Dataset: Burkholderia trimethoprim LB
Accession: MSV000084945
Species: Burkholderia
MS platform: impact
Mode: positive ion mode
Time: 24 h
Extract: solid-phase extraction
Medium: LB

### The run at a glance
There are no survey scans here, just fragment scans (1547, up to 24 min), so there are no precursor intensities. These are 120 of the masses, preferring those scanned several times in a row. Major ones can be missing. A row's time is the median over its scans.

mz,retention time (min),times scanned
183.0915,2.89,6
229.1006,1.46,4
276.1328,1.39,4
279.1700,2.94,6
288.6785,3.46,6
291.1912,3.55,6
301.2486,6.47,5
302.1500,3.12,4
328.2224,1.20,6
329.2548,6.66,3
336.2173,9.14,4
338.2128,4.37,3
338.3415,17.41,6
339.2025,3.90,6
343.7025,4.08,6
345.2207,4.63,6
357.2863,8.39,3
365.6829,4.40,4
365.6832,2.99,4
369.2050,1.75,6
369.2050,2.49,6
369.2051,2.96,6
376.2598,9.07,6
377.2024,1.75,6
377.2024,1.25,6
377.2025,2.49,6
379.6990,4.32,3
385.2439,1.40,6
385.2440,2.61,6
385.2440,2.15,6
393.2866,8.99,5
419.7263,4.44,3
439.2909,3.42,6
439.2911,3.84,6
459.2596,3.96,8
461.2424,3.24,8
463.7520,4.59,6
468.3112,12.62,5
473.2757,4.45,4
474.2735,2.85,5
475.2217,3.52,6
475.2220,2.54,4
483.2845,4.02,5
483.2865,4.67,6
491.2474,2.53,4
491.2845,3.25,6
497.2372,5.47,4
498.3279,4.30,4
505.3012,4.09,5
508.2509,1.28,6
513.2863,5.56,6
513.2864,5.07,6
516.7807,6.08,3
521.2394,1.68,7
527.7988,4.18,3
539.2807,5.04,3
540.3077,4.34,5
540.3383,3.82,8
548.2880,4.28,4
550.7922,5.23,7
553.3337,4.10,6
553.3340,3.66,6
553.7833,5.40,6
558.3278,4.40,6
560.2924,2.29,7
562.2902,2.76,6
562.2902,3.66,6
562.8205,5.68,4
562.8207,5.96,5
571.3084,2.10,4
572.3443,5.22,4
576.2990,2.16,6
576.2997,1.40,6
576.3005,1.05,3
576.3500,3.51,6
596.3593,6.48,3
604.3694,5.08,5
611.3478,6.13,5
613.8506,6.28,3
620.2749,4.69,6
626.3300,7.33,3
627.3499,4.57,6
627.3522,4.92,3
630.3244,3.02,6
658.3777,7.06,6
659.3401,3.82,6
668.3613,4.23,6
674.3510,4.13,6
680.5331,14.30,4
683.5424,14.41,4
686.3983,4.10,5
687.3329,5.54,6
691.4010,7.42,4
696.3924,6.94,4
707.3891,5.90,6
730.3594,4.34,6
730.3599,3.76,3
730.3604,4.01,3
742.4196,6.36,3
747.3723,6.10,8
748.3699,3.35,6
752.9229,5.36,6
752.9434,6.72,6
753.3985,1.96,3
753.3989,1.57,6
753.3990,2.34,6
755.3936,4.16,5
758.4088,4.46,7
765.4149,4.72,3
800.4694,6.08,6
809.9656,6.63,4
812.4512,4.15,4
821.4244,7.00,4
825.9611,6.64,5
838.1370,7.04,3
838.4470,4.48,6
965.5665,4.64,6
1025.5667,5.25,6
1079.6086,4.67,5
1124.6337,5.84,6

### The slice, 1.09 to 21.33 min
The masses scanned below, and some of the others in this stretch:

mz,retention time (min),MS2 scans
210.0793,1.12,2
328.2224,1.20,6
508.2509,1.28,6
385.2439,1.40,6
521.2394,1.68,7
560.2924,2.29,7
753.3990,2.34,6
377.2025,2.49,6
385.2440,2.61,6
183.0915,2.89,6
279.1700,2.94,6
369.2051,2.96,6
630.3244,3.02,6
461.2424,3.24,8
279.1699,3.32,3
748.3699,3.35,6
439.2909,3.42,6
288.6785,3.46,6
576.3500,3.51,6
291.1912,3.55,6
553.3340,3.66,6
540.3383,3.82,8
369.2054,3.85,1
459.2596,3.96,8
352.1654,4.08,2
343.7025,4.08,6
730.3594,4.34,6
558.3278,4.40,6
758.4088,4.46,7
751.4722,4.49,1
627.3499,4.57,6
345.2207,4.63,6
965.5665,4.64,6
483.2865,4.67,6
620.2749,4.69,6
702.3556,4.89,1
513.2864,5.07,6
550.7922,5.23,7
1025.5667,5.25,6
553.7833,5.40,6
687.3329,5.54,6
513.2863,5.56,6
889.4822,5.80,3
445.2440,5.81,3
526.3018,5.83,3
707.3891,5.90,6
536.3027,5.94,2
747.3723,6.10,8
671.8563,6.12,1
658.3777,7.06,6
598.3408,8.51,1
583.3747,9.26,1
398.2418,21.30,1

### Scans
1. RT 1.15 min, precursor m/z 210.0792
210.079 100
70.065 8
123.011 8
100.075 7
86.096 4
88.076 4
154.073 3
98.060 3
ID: The ion is C7H16NO4S+. Class: Oxazinanes.
Peaks: 210.079 precursor; 123.011 C3H7O3S+ (loss of C4H9NO); 100.075 C5H10NO+; 98.060 C5H8NO+; 88.076 C4H10NO+; 86.096 C5H12N+; 70.065 C4H8N+

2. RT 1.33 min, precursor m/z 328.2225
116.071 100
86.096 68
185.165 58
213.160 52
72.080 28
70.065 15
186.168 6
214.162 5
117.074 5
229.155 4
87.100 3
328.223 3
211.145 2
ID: The ion is C16H30N3O4+. Class: Carboxylic acids and derivatives. May be an in-source fragment.
Peaks: 328.223 precursor; 229.155 C11H21N2O3+ (loss of C5H9NO); 213.160 C11H21N2O2+; 185.165 C10H21N2O+; 116.071 C5H10NO2+; 86.096 C5H12N+; 72.080 C4H10N+; 70.065 C4H8N+

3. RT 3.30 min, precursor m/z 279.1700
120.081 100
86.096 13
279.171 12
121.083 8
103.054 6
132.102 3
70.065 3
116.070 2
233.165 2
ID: The ion is C15H23N2O3+. Class: Carboxylic acids and derivatives.
Peaks: 279.171 precursor; 103.054 C8H7+; 86.096 C5H12N+

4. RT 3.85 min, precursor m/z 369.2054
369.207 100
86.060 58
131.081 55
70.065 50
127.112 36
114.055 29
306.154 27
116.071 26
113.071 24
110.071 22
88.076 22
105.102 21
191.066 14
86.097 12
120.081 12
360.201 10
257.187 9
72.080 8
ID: The ion is C15H33N2O6S+. May be an in-source fragment.
Peaks: 369.207 precursor; 191.066 C6H11N2O5+; 131.081 C5H11N2O2+; 127.112 C8H15O+; 116.071 C5H10NO2+; 114.055 C5H8NO2+; 113.071 C5H9N2O+; 105.102 C4H13N2O+; 88.076 C4H10NO+; 86.097 C5H12N+; 86.060 C4H8NO+; 72.080 C4H10N+; 70.065 C4H8N+

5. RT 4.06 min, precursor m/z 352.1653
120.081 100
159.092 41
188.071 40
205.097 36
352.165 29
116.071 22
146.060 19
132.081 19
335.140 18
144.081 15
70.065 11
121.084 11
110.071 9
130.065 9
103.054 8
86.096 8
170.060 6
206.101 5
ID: C20H21N3O3, [M+H]+: H-phe-trp-oh or an isomer (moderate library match). NC(Cc1ccccc1)C(=O)NC(Cc1c[nH]c2ccccc12)C(=O)O. Class: Organic acids and derivatives > Carboxylic acids and derivatives.
Peaks: 352.165 precursor; 205.097 C11H13N2O2+; 188.071 C11H10NO2+; 159.092 C10H11N2+; 146.060 C9H8NO+; 144.081 C10H10N+; 132.081 C9H10N+; 130.065 C9H8N+; 116.071 C5H10NO2+; 110.071 C5H8N3+; 103.054 C8H7+; 86.096 C5H12N+; 70.065 C4H8N+

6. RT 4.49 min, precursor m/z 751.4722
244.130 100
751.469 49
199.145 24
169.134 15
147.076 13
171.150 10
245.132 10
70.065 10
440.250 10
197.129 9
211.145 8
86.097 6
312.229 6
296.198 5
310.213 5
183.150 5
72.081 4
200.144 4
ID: Ion C36H63N8O9+, likely [M+H]+ of C36H62N8O9; structure open. Class: Carboxylic acids and derivatives.
Peaks: 751.469 precursor; 440.250 C20H34N5O6+; 310.213 C16H28N3O3+; 211.145 C11H19N2O2+; 199.145 C10H19N2O2+; 197.129 C10H17N2O2+; 183.150 C10H19N2O+; 171.150 C9H19N2O+; 169.134 C9H17N2O+; 147.076 C5H11N2O3+; 86.097 C5H12N+; 72.081 C4H10N+; 70.065 C4H8N+

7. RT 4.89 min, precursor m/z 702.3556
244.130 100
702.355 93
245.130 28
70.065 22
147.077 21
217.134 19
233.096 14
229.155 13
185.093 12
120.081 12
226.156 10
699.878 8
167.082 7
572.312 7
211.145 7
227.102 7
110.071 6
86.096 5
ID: Small ions: 147.077 C5H11N2O3+, 110.071 C5H8N3+, 86.096 C5H12N+, 70.065 C4H8N+. Commonly read as 70.065 (proline immonium), though other structures fit.

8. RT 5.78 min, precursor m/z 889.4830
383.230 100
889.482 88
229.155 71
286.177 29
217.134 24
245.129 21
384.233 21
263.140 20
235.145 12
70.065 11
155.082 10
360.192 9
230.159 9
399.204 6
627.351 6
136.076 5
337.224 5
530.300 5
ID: [M+H]+ of C46H64N8O10; a weak lead is CCC(C)C(NC(=O)C1CCCN1C(=O)CNC(=O)C1CCCN1C(=O)C(Cc1ccccc1)NC(=O)C1CCCN1C(=O)C(Cc1ccc(O)cc1)NC(=O)C(N)C(C)C)C(=O)O or something close to it. Class: Carboxylic acids and derivatives.
Peaks: 889.482 precursor; 263.140 C14H19N2O3+; 245.129 C14H17N2O2+; 235.145 C13H19N2O2+; 229.155 C11H21N2O3+; 217.134 C13H17N2O+; 155.082 C7H11N2O2+; 136.076 C8H10NO+; 70.065 C4H8N+
Chance of each structure for C46H64N8O10 [M+H]+: CCC(C)C(NC(=O)C1CCCN1C(=O)CNC(=O)C1CCCN1C(=O)C(Cc1ccccc1)NC(=O)C1CCCN1C(=O)C(Cc1ccc(O)cc1)NC(=O)C(N)C(C)C)C(=O)O (38%); something else (62%)

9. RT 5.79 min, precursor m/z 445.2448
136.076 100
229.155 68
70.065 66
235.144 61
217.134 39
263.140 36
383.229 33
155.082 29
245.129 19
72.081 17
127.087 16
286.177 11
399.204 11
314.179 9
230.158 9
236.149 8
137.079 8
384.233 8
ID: Formula candidates: C23H33N4O5+, score 0.18. Neutral losses: C2H6O to 399.204. Small ions: 155.082 C7H11N2O2+, 136.076 C8H10NO+, 127.087 C6H11N2O+, 72.081 C4H10N+, 70.065 C4H8N+. Commonly read as 136.076 (tyrosine immonium), 70.065 (proline immonium), though other structures fit.

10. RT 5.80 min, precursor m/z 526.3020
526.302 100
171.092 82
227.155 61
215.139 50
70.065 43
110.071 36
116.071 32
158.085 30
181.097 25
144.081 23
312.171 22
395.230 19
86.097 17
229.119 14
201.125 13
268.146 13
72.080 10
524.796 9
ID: Small ions: 171.092 C11H11N2+, 144.081 C10H10N+, 116.071 C5H10NO2+, 86.097 C5H12N+, 72.080 C4H10N+, 70.065 C4H8N+. Commonly read as 86.097 (leucine or isoleucine immonium), 70.065 (proline immonium), though other structures fit.

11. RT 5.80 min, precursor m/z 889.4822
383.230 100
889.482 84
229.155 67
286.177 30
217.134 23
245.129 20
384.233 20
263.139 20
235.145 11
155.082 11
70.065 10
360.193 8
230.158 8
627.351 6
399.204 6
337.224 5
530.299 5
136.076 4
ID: [M+H]+ of C46H64N8O10; a weak lead is CCC(C)C(NC(=O)C1CCCN1C(=O)CNC(=O)C1CCCN1C(=O)C(Cc1ccccc1)NC(=O)C1CCCN1C(=O)C(Cc1ccc(O)cc1)NC(=O)C(N)C(C)C)C(=O)O or something close to it.
Peaks: 889.482 precursor; 337.224 C17H29N4O3+; 263.139 C14H19N2O3+; 245.129 C14H17N2O2+; 235.145 C13H19N2O2+; 229.155 C11H21N2O3+; 217.134 C13H17N2O+; 155.082 C7H11N2O2+; 136.076 C8H10NO+; 70.065 C4H8N+
Chance of each structure for C46H64N8O10 [M+H]+: CCC(C)C(NC(=O)C1CCCN1C(=O)CNC(=O)C1CCCN1C(=O)C(Cc1ccccc1)NC(=O)C1CCCN1C(=O)C(Cc1ccc(O)cc1)NC(=O)C(N)C(C)C)C(=O)O (38%); something else (62%)

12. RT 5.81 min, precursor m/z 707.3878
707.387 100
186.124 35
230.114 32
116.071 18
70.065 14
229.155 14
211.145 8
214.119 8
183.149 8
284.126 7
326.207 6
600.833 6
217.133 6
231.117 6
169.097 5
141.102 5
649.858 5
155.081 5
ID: Small ions: 169.097 C8H13N2O2+, 141.102 C7H13N2O+, 116.071 C5H10NO2+, 70.065 C4H8N+. Commonly read as 70.065 (proline immonium), though other structures fit.

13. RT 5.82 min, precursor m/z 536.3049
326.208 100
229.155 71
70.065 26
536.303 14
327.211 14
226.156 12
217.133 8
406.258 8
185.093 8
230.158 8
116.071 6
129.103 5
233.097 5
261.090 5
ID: Tentative composition C26H42N5O7+. This scan alone may not settle the call.
Peaks: 536.303 precursor; 326.208 C16H28N3O4+; 261.090 C18H13O2+; 233.097 C17H13O+; 229.155 C11H21N2O3+; 226.156 C11H20N3O2+; 217.133 C13H17N2O+; 185.093 C8H13N2O3+; 129.103 C6H13N2O+; 116.071 C5H10NO2+; 70.065 C4H8N+

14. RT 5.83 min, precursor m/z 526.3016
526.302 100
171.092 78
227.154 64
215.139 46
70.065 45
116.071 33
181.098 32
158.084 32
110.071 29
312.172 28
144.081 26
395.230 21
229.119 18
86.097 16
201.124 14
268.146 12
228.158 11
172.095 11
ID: Tentative composition C28H40N5O5+.
Peaks: 526.302 precursor; 395.230 C19H31N4O5+; 229.119 C10H17N2O4+; 227.154 C15H19N2+; 215.139 C10H19N2O3+; 201.124 C9H17N2O3+; 181.098 C9H13N2O2+; 171.092 C11H11N2+; 158.084 C10H10N2+•; 144.081 C10H10N+; 116.071 C5H10NO2+; 110.071 C5H8N3+; 86.097 C5H12N+; 70.065 C4H8N+
Chance of each structure for C28H39N5O5 [M+H]+: CC(C)CC1NC(C(=O)NCC(=O)N2CCCC2C(=O)NC(C(=O)O)C(C)C)Cc2c[nH]c3cccc1c23 (in silico) (11%); something else (89%)

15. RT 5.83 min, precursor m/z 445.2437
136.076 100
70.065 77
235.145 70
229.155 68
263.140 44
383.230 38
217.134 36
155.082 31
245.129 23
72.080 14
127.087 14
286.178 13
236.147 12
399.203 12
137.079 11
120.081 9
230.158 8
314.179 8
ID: Formula candidates: C23H33N4O5+, score 0.16. Neutral losses: C2H6O to 399.203. Small ions: 136.076 C8H10NO+, 127.087 C6H11N2O+, 72.080 C4H10N+, 70.065 C4H8N+. Commonly read as 136.076 (tyrosine immonium), 70.065 (proline immonium), though other structures fit.

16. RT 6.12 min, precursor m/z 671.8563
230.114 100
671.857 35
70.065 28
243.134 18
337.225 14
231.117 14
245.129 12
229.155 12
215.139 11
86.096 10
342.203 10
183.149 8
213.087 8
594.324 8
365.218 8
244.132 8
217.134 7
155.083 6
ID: Small ions: 86.096 C5H12N+, 70.065 C4H8N+. Commonly read as 70.065 (proline immonium), though other structures fit.

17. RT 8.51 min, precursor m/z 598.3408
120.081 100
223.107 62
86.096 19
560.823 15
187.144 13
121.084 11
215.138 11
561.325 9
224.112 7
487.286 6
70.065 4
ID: Small ions: 86.096 C5H12N+. Commonly read as 86.096 (leucine or isoleucine immonium), though other structures fit.

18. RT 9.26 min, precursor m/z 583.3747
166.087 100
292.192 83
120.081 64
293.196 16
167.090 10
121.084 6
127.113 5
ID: The ion is C34H51N2O6+.
Peaks: 292.192 C20H24N2+•

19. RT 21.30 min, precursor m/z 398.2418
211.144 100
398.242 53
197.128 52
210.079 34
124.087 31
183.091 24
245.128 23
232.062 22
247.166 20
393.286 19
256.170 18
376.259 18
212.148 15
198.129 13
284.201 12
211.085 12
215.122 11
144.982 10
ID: Ion C21H33N3NaO3+, likely [M+Na]+ of C21H33N3O3; structure open. This ion alone may not settle the call.
Peaks: 398.242 precursor; 284.201 C19H26NO+; 256.170 C17H22NO+; 247.166 C14H24NaO2+; 245.128 C14H17N2O2+; 211.144 C11H19N2O2+; 210.079 C13H10N2O+•; 197.128 C10H17N2O2+; 183.091 C12H11N2+; 124.087 C6H10N3+

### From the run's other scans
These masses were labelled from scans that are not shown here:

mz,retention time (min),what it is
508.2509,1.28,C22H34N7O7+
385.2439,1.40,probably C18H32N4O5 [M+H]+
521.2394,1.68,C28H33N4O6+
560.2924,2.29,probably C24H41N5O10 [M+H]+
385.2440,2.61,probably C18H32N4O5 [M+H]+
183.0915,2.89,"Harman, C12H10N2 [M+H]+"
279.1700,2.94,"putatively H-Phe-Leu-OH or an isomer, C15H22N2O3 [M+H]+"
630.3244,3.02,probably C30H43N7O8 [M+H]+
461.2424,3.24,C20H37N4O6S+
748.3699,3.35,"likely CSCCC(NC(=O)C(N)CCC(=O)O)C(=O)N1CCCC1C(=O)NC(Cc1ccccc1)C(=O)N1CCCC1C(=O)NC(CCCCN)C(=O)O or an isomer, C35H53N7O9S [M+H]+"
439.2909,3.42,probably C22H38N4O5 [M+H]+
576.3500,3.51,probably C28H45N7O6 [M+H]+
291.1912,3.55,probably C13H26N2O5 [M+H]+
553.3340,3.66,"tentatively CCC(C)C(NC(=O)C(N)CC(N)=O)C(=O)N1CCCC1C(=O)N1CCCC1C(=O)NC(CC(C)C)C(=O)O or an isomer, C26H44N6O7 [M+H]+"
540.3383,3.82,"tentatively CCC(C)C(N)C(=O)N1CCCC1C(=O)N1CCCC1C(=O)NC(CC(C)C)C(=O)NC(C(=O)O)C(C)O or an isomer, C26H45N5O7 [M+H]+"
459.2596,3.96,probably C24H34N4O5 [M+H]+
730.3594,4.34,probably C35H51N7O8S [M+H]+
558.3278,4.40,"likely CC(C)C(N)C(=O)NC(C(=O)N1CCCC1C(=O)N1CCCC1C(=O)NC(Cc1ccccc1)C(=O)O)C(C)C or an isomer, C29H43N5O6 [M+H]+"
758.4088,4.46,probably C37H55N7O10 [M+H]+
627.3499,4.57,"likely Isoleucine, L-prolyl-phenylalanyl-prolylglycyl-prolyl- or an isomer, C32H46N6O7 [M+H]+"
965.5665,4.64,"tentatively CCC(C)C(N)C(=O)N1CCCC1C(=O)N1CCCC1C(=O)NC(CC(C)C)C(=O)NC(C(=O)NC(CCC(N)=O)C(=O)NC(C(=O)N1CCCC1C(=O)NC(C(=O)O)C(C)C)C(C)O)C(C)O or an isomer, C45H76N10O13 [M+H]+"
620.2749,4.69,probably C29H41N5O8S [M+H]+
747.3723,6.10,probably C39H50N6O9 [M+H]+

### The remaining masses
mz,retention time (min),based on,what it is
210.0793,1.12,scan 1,C7H16NO4S+
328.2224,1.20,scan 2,C16H30N3O4+
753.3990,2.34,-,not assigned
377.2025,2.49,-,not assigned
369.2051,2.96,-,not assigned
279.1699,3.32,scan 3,C15H23N2O3+
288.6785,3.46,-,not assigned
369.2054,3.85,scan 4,probably C15H33N2O6S+
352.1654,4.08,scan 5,"tentatively H-phe-trp-oh or an isomer, C20H21N3O3 [M+H]+"
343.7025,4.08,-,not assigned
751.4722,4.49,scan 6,probably C36H62N8O9 [M+H]+
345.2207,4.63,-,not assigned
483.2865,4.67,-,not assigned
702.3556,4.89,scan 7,not assigned
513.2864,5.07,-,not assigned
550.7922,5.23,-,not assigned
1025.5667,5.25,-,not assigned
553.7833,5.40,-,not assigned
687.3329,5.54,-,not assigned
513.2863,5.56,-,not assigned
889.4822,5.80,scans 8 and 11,"tentatively CCC(C)C(NC(=O)C1CCCN1C(=O)CNC(=O)C1CCCN1C(=O)C(Cc1ccccc1)NC(=O)C1CCCN1C(=O)C(Cc1ccc(O)cc1)NC(=O)C(N)C(C)C)C(=O)O or an isomer, C46H64N8O10 [M+H]+"
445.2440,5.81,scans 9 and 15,not assigned
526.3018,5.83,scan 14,tentatively C28H40N5O5+
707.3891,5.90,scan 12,not assigned
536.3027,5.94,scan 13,tentatively C26H42N5O7+
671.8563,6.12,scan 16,not assigned
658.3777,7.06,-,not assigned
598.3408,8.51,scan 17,not assigned
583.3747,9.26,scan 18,C34H51N2O6+
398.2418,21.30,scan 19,probably C21H33N3O3 [M+Na]+